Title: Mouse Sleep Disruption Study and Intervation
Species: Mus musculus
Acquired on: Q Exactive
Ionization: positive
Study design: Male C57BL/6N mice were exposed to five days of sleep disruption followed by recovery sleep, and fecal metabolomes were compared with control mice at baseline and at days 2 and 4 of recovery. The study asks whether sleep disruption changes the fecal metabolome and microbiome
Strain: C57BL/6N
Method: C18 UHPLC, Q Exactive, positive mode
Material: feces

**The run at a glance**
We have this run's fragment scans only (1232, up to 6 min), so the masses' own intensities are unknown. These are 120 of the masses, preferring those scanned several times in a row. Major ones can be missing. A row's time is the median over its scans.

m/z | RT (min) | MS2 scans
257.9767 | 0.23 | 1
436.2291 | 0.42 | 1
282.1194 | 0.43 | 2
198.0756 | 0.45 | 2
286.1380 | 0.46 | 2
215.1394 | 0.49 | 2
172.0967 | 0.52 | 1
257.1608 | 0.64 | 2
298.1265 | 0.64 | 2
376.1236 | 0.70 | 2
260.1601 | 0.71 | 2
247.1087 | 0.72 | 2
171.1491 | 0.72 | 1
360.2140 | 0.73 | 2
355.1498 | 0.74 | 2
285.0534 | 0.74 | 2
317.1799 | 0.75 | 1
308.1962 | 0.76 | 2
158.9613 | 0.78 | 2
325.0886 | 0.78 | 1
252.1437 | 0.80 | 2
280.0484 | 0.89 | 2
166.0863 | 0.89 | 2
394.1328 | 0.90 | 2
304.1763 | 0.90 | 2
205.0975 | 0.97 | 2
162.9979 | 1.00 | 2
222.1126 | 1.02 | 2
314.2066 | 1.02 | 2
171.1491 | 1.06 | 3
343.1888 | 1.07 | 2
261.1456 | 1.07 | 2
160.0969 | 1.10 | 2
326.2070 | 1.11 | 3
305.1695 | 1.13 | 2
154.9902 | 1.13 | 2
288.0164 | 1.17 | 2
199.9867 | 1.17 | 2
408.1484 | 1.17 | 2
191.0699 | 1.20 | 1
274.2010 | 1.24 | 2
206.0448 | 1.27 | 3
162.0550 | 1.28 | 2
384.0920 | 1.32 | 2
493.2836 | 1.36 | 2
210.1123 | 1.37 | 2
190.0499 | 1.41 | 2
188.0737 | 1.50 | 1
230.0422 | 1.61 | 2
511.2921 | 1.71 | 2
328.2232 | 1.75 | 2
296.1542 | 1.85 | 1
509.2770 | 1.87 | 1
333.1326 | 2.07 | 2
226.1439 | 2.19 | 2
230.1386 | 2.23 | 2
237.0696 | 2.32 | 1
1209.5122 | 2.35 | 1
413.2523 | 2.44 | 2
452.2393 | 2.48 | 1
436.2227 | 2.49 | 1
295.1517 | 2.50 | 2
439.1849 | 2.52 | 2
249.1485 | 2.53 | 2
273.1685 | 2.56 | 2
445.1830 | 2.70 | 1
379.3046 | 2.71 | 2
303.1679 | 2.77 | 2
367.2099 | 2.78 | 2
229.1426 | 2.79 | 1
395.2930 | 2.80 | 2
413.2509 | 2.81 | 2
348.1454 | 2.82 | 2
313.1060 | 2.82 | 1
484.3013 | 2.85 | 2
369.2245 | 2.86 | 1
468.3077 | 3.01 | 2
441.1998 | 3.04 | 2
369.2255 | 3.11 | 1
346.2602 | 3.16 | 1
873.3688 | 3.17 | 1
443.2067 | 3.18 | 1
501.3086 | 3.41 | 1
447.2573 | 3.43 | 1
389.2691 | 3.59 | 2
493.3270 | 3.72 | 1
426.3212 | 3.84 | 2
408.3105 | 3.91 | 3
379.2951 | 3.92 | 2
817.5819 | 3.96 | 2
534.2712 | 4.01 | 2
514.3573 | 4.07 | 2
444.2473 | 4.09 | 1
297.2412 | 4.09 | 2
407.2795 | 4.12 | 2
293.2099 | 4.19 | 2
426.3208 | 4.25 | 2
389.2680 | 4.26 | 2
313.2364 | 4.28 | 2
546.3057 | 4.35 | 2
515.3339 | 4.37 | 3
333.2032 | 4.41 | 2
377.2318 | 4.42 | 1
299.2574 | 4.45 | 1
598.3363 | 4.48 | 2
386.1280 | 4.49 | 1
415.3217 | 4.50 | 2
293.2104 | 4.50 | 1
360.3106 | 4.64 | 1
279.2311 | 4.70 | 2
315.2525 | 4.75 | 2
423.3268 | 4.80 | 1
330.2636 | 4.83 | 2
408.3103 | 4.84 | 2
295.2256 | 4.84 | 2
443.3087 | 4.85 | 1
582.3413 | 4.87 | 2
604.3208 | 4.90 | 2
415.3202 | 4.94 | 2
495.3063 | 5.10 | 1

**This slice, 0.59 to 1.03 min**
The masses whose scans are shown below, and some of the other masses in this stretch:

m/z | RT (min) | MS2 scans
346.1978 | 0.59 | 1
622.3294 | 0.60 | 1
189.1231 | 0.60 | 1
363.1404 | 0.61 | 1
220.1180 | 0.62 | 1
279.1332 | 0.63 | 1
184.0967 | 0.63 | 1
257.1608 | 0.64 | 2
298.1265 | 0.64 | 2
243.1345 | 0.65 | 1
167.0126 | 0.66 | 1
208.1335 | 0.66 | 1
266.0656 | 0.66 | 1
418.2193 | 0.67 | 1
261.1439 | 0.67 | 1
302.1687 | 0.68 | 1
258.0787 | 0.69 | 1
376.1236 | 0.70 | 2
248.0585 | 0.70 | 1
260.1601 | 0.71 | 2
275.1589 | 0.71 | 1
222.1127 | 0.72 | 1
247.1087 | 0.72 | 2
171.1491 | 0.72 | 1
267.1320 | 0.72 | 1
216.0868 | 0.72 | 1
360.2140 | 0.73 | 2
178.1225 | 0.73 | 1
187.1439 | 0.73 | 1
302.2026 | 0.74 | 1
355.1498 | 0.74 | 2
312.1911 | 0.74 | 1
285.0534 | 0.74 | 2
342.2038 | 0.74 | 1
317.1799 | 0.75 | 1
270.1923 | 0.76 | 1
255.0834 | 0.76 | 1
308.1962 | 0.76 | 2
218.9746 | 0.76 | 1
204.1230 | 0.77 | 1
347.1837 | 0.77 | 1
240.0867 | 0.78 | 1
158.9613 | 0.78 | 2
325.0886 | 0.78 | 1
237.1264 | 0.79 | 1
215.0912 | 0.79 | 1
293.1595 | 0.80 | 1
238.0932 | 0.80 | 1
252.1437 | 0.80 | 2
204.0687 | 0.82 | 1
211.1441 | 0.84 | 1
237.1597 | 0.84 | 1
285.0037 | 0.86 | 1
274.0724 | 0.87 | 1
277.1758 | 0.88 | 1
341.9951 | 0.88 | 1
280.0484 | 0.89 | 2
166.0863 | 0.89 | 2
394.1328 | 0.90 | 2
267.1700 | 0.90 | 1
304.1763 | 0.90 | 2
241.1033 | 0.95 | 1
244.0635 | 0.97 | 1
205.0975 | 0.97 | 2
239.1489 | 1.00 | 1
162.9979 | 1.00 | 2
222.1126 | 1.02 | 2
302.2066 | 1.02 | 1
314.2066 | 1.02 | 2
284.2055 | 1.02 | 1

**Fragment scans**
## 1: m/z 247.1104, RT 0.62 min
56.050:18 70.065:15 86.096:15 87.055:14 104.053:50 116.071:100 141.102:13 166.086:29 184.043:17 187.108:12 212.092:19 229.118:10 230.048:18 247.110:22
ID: [M+H]+ of C10H18N2O3S; probably Methionylproline, CSCCC(N)C(=O)N1CCCC1C(=O)O or a near isomer.

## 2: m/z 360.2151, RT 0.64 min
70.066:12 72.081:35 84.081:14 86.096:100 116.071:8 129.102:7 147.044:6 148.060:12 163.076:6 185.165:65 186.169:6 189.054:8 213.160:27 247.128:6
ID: [M+H]+ of C16H29N3O6; a weak lead is Leu-Val-Glu, CC(C)CC(N)C(=O)NC(C(=O)NC(CCC(=O)O)C(=O)O)C(C)C or something close to it.
Structure candidates for C16H29N3O6 [M+H]+, most likely first: Leu-Val-Glu, CC(C)CC(N)C(=O)NC(C(=O)NC(CCC(=O)O)C(=O)O)C(C)C 0.08; Val-Leu-Glu, CC(C)CC(NC(=O)C(N)C(C)C)C(=O)NC(CCC(=O)O)C(=O)O 0.06; not listed 0.86

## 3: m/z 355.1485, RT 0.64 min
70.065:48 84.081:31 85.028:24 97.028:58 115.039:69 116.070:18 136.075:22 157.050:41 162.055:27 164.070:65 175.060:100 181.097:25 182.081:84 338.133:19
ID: Fragments with one fitting formula: 116.070 C5H10NO2+, 115.039 C5H7O3+, 85.028 C4H5O2+, 84.081 C5H10N+, 70.065 C4H8N+. Possible markers: 84.081 (lysine or pipecolate immonium), 70.065 (proline immonium). Tentative formulas, best first: C16H23N2O7+, score 0.13.

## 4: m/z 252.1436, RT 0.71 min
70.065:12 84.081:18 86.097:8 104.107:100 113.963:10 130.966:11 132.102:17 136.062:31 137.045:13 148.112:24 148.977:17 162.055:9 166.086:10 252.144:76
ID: Fragments with one fitting formula: 148.112 C10H14N+, 132.102 C6H14NO2+, 104.107 C5H14NO+, 84.081 C5H10N+, 70.065 C4H8N+. Possible markers: 104.107 (choline), 84.081 (lysine or pipecolate immonium).

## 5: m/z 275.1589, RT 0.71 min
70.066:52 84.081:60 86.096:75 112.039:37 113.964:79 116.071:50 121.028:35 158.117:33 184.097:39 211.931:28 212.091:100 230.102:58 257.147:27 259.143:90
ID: Mass differences fit C2H7N to 230.102, C3H9NO2 to 184.097. Fragments with one fitting formula: 116.071 C5H10NO2+, 112.039 C5H6NO2+, 86.096 C5H12N+, 84.081 C5H10N+, 70.066 C4H8N+. Possible markers: 86.096 (leucine or isoleucine immonium), 84.081 (lysine or pipecolate immonium), 70.066 (proline immonium).

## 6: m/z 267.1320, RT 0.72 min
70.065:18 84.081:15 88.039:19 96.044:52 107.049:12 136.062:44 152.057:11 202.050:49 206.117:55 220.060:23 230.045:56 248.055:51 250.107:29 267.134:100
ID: Mass differences fit NH3 to 250.107. Best ion formula, uncertain: C13H19N2O4+. This scan alone may not settle the call.

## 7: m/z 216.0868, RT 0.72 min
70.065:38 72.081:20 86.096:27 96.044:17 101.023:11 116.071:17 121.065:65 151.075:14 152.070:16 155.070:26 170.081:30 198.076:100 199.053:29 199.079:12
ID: Mass differences fit H2O to 198.076, CH2O2 to 170.081, CH2O2 + H2O to 152.070. [M+H]+ of C9H13NO5, probably Succinyl-L-proline, O=C(O)CCC(=O)N1CCCC1C(=O)O.
Structure candidates for C9H13NO5 [M+H]+, most likely first: Succinyl-L-proline, O=C(O)CCC(=O)N1CCCC1C(=O)O 0.72; not listed 0.28

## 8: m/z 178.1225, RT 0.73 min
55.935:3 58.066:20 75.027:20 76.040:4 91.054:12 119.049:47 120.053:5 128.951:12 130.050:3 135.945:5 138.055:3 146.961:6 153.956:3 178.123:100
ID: Mass differences fit C3H9N to 119.049. [M]+ of C11H16NO; a weak lead is trimethyl(phenacyl)azanium, C[N+](C)(C)CC(=O)c1ccccc1 or something close to it.
Structure candidates for C11H16NO [M]+, most likely first: trimethyl(phenacyl)azanium, C[N+](C)(C)CC(=O)c1ccccc1 0.43; not listed 0.57

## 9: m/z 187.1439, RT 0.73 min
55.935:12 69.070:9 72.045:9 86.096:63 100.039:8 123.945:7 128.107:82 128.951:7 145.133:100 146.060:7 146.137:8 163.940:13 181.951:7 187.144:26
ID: Neutral formula C9H18N2O2 ([M+H]+); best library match N-(5-acetamidopentyl)acetamide, SMILES CC(=O)NCCCCCNC(C)=O.

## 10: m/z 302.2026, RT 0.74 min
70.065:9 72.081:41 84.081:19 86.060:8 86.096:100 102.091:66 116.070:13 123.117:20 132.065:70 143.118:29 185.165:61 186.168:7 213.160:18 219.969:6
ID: Fragments with one fitting formula: 86.096 C5H12N+, 86.060 C4H8NO+, 84.081 C5H10N+, 72.081 C4H10N+, 70.065 C4H8N+. Possible markers: 86.096 (leucine or isoleucine immonium), 84.081 (lysine or pipecolate immonium).

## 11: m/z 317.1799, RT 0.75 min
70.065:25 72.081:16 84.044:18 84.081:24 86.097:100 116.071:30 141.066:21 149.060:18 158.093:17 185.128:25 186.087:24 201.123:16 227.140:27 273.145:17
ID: C13H25N4O5+; most likely C13H24N4O5 as [M+H]+. No structure assigned. This scan alone may not settle the call.

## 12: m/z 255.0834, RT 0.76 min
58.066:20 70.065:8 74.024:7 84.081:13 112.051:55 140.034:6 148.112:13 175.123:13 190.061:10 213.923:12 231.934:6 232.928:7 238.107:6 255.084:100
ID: Fragments with one fitting formula: 84.081 C5H10N+, 74.024 C2H4NO2+. Possible markers: 84.081 (lysine or pipecolate immonium).

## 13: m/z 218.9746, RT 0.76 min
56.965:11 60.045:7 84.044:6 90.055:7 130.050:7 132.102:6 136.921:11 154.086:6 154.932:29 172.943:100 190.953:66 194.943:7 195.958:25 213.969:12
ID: Reads as inorganic or metal-containing ion.

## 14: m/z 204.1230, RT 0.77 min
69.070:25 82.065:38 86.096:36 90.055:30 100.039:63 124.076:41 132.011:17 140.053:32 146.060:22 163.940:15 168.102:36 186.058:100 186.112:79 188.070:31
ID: Mass differences fit H2O to 186.112, 2 H2O to 168.102. Ion formula C9H18NO4+; adduct and structure open.

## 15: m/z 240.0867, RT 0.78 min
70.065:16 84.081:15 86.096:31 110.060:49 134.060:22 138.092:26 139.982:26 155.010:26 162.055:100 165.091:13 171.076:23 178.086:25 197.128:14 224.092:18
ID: Best ion formula, uncertain: C11H14NO5+.
Structure candidates for C11H13NO5 [M+H]+, most likely first: monocillinol B, C=C1OC2C=C(C(=O)OC)CC(O)C2NC1=O 0.19; monocillinol A, C=C1OC2CC(C(=O)OC)=CC(O)C2NC1=O 0.05; COC1=CC(C(=O)C(=O)O)=CN(C)C12OC2C (in silico) 0.05; not listed 0.71

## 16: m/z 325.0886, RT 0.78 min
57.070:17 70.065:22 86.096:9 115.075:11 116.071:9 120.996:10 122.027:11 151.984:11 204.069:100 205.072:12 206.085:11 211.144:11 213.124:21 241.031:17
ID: C11H21N2O5S2+; most likely C11H20N2O5S2 as [M+H]+. No structure assigned. Likely class: Carboxylic acids and derivatives.
Structure candidates for C11H20N2O5S2 [M+H]+, most likely first: CCCCC(=O)NC(CSSCC(N)C(=O)O)C(=O)O (in silico) 0.22; not listed 0.78

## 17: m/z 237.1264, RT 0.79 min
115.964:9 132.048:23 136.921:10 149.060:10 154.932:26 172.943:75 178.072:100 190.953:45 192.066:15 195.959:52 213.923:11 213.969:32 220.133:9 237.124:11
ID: Not annotated.

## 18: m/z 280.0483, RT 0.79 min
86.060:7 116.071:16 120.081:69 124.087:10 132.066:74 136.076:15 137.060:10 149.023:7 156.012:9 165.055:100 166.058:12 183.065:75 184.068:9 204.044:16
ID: Best ion formula, uncertain: C9H14NO7S+. This scan alone may not settle the call.

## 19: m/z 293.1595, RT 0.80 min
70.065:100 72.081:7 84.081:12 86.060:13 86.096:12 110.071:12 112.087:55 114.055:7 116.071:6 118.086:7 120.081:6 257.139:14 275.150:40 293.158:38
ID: Mass differences fit H2O to 275.150, 2 H2O to 257.139. Fragments with one fitting formula: 118.086 C5H12NO2+, 86.096 C5H12N+, 86.060 C4H8NO+, 84.081 C5H10N+, 70.065 C4H8N+. Possible markers: 70.065 (proline immonium). Tentative formulas, best first: C14H21N4O3+, score 0.74. If right, neutral C14H20N4O3, [M+H]+.

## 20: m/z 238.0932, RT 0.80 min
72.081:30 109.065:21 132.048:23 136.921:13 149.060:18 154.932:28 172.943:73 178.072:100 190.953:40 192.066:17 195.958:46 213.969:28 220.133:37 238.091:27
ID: Mass differences fit C2H4O2 to 178.072. Best ion formula, uncertain: C9H12N5O3+. This scan alone may not settle the call. Some main peaks are unassigned, so the spectrum may be mixed.

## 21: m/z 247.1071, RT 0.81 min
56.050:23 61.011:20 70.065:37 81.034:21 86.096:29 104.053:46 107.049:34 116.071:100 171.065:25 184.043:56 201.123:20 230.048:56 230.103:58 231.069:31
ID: C13H15N2O3+; most likely C13H14N2O3 as [M+H]+. No structure assigned.

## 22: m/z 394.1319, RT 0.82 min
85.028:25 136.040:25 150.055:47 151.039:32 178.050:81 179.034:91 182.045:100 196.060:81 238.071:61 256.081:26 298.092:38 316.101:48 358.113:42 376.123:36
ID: C15H24NO11+; most likely C15H23NO11 as [M+H]+. No structure assigned.
Structure candidates for C15H23NO11 [M+H]+, most likely first: CC(=O)NC1C(O)CC(O)(C(=O)O)OC1C(OC(C)=O)C(O)COC(C)=O 0.24; CC(=O)NC1C(O)CC(O)(C(=O)O)OC1C(O)C(COC(C)=O)OC(C)=O 0.07; CC(=O)NC(C(O)CC(=O)C(=O)O)C(O)C(OC(C)=O)C(O)COC(C)=O 0.04; not listed 0.65

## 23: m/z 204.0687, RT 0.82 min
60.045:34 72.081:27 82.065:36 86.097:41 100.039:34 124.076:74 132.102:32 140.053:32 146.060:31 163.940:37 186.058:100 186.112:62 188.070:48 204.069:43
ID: Mass differences fit H2O to 186.058, CH2O2 + H2O to 140.053. C8H14NO3S+; most likely C8H13NO3S as [M+H]+. No structure assigned.

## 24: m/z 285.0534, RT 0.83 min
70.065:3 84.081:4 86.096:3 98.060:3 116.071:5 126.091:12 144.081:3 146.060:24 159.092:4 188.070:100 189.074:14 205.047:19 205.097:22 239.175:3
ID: Mass differences fit SO3 to 205.097. [M+H]+ of C11H12N2O5S, probably 3-(1H-indol-3-yl)-2-(sulfoamino)propanoic acid, O=C(O)C(Cc1c[nH]c2ccccc12)NS(=O)(=O)O.
Structure candidates for C11H12N2O5S [M+H]+, most likely first: 3-(1H-indol-3-yl)-2-(sulfoamino)propanoic acid, O=C(O)C(Cc1c[nH]c2ccccc12)NS(=O)(=O)O 0.73; not listed 0.27

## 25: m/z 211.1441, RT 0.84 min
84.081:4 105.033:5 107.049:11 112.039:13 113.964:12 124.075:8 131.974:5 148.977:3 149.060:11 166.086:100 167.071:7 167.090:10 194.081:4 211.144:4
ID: Mass differences fit C2H7N to 166.086. C11H19N2O2+; most likely C11H15NO2 as [M+NH4]+. No structure assigned.

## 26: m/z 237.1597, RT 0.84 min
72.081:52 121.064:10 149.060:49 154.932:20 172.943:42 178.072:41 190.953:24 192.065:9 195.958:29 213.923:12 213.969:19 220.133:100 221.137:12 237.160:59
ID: Mass differences fit NH3 to 220.133. C13H21N2O2+; most likely C13H20N2O2 as [M+H]+. No structure assigned.
Structure candidates for C13H20N2O2 [M+H]+, most likely first: N-(4-aminobutyl)-3-(4-hydroxyphenyl)propanimidic acid, NCCCCNC(=O)CCc1ccc(O)cc1 0.17; N-(4-aminobutyl)-3-(2-hydroxyphenyl)propanamide, NCCCCNC(=O)CCc1ccccc1O 0.15; not listed 0.68

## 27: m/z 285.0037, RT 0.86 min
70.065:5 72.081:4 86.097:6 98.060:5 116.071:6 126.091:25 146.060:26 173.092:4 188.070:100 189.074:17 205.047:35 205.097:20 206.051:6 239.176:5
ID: Mass differences fit SO3 to 205.047. Best ion formula, uncertain: C9H10NaO7S+. Another ion of the same compound would help confirm this. Some main peaks are unassigned, so the spectrum may be mixed.

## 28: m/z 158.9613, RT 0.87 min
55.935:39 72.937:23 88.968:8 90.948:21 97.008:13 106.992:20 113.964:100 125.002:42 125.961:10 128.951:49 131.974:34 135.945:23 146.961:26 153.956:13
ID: Reads as salt cluster ion.

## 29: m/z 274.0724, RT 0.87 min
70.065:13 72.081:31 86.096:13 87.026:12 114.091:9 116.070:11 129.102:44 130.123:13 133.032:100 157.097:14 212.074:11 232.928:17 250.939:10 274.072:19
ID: Fragments with one fitting formula: 116.070 C5H10NO2+, 86.096 C5H12N+, 72.081 C4H10N+, 70.065 C4H8N+.

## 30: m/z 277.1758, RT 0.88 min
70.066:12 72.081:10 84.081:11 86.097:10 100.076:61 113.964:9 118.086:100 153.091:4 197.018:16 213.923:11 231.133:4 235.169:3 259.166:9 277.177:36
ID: C12H25N2O5+; most likely C12H24N2O5 as [M+H]+. No structure assigned. Likely class: Carboxylic acids and derivatives.

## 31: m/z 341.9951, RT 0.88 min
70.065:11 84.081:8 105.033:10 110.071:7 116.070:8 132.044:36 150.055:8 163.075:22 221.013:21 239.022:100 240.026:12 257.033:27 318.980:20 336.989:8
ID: Fragments with one fitting formula: 116.070 C5H10NO2+, 110.071 C5H8N3+, 84.081 C5H10N+, 70.065 C4H8N+.

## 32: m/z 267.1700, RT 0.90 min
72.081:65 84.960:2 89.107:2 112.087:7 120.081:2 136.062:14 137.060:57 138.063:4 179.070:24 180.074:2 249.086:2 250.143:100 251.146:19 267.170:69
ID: Mass differences fit NH3 to 250.143. [M+H]+ of C14H22N2O3, probably COc1cc(CCC(=O)NCCCCN)ccc1O.
Structure candidates for C14H22N2O3 [M+H]+, most likely first: COc1cc(CCC(=O)NCCCCN)ccc1O 0.75; not listed 0.25

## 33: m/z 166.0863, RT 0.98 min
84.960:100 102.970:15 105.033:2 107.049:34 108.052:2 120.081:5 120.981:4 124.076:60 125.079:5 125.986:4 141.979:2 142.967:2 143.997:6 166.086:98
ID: Mass differences fit C2H2O to 124.076. Ion formula C9H12NO2+; adduct and structure open. This scan alone may not settle the call.

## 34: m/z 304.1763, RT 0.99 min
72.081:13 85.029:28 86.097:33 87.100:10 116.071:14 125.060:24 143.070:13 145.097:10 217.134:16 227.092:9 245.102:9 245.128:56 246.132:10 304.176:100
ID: acylcarnitine; CAR 7:1;O2; C14H25NO6; [M+H]+. Only the carbons, unsaturation and extra oxygens of the chain are known.

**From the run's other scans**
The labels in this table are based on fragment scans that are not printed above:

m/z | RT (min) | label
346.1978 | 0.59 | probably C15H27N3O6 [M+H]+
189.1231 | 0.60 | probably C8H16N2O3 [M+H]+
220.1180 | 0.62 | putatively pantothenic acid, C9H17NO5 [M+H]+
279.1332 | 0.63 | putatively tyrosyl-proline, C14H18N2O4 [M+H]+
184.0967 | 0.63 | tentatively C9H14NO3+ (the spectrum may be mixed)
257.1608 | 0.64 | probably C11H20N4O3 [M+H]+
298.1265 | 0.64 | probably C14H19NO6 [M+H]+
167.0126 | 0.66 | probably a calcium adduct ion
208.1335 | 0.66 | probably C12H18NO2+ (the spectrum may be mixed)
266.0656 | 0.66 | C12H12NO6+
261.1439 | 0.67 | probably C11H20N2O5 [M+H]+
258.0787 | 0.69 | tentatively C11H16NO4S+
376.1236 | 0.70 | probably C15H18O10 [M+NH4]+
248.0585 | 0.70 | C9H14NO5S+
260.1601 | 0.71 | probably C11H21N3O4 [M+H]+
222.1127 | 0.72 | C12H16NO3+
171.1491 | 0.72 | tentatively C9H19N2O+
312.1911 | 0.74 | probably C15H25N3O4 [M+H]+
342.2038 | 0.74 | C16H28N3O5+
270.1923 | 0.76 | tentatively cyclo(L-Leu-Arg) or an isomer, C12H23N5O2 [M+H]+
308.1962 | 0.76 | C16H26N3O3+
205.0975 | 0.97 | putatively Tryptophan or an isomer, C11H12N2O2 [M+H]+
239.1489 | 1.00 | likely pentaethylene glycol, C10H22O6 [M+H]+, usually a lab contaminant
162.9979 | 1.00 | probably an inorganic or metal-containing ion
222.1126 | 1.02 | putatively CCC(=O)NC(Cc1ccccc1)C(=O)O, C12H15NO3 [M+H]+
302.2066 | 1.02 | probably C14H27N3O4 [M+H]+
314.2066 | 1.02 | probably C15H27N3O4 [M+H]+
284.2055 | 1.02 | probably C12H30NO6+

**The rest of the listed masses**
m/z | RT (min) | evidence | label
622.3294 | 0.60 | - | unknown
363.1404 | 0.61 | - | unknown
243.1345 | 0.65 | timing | probably [M+H-NH3]+ of the molecule that gives 260.1601 (C11H21N3O4)
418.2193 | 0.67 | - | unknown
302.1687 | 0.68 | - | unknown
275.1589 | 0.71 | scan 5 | unknown
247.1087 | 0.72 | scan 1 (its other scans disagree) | likely Methionylproline or an isomer, C10H18N2O3S [M+H]+
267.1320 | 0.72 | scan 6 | tentatively C13H19N2O4+
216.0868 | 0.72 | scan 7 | likely Succinyl-L-proline, C9H13NO5 [M+H]+
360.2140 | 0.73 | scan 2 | tentatively Leu-Val-Glu or an isomer, C16H29N3O6 [M+H]+
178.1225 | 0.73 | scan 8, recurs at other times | tentatively trimethyl(phenacyl)azanium or an isomer, C11H16NO [M]+ (perhaps background, or a peak's tail)
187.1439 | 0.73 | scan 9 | putatively N-(5-acetamidopentyl)acetamide, C9H18N2O2 [M+H]+
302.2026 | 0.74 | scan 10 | unknown
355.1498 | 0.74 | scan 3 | unknown
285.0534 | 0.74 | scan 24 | likely 3-(1H-indol-3-yl)-2-(sulfoamino)propanoic acid, C11H12N2O5S [M+H]+
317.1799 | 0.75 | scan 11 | probably C13H24N4O5 [M+H]+
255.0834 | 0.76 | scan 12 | unknown
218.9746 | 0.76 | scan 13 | probably an inorganic or metal-containing ion
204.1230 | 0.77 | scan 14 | C9H18NO4+
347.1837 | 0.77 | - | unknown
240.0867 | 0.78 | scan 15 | tentatively C11H14NO5+
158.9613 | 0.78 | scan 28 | probably a salt cluster ion
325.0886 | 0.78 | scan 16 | probably C11H20N2O5S2 [M+H]+
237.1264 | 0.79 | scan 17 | unknown
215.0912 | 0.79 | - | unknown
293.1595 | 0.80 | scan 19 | unknown
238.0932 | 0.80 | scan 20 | tentatively C9H12N5O3+ (the spectrum may be mixed)
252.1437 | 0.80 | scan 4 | unknown
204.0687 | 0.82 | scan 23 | probably C8H13NO3S [M+H]+
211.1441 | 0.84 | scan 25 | probably C11H15NO2 [M+NH4]+
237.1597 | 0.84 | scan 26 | probably C13H20N2O2 [M+H]+
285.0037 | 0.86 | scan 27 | tentatively C9H10NaO7S+ (the spectrum may be mixed)
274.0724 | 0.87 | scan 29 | unknown
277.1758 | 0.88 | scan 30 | probably C12H24N2O5 [M+H]+
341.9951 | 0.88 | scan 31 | unknown
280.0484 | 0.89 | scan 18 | tentatively C9H14NO7S+
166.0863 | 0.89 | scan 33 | probably C9H12NO2+
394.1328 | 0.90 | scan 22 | probably C15H23NO11 [M+H]+
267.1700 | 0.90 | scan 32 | likely COc1cc(CCC(=O)NCCCCN)ccc1O, C14H22N2O3 [M+H]+
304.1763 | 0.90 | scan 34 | CAR 7:1;O2, C14H25NO6 [M+H]+
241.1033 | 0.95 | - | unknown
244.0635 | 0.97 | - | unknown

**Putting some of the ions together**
- At 0.71 min, 2 masses probably come from one molecule, C11H21N3O4: 260.1601 [M+H]+ and 243.1345 [M+H-NH3]+.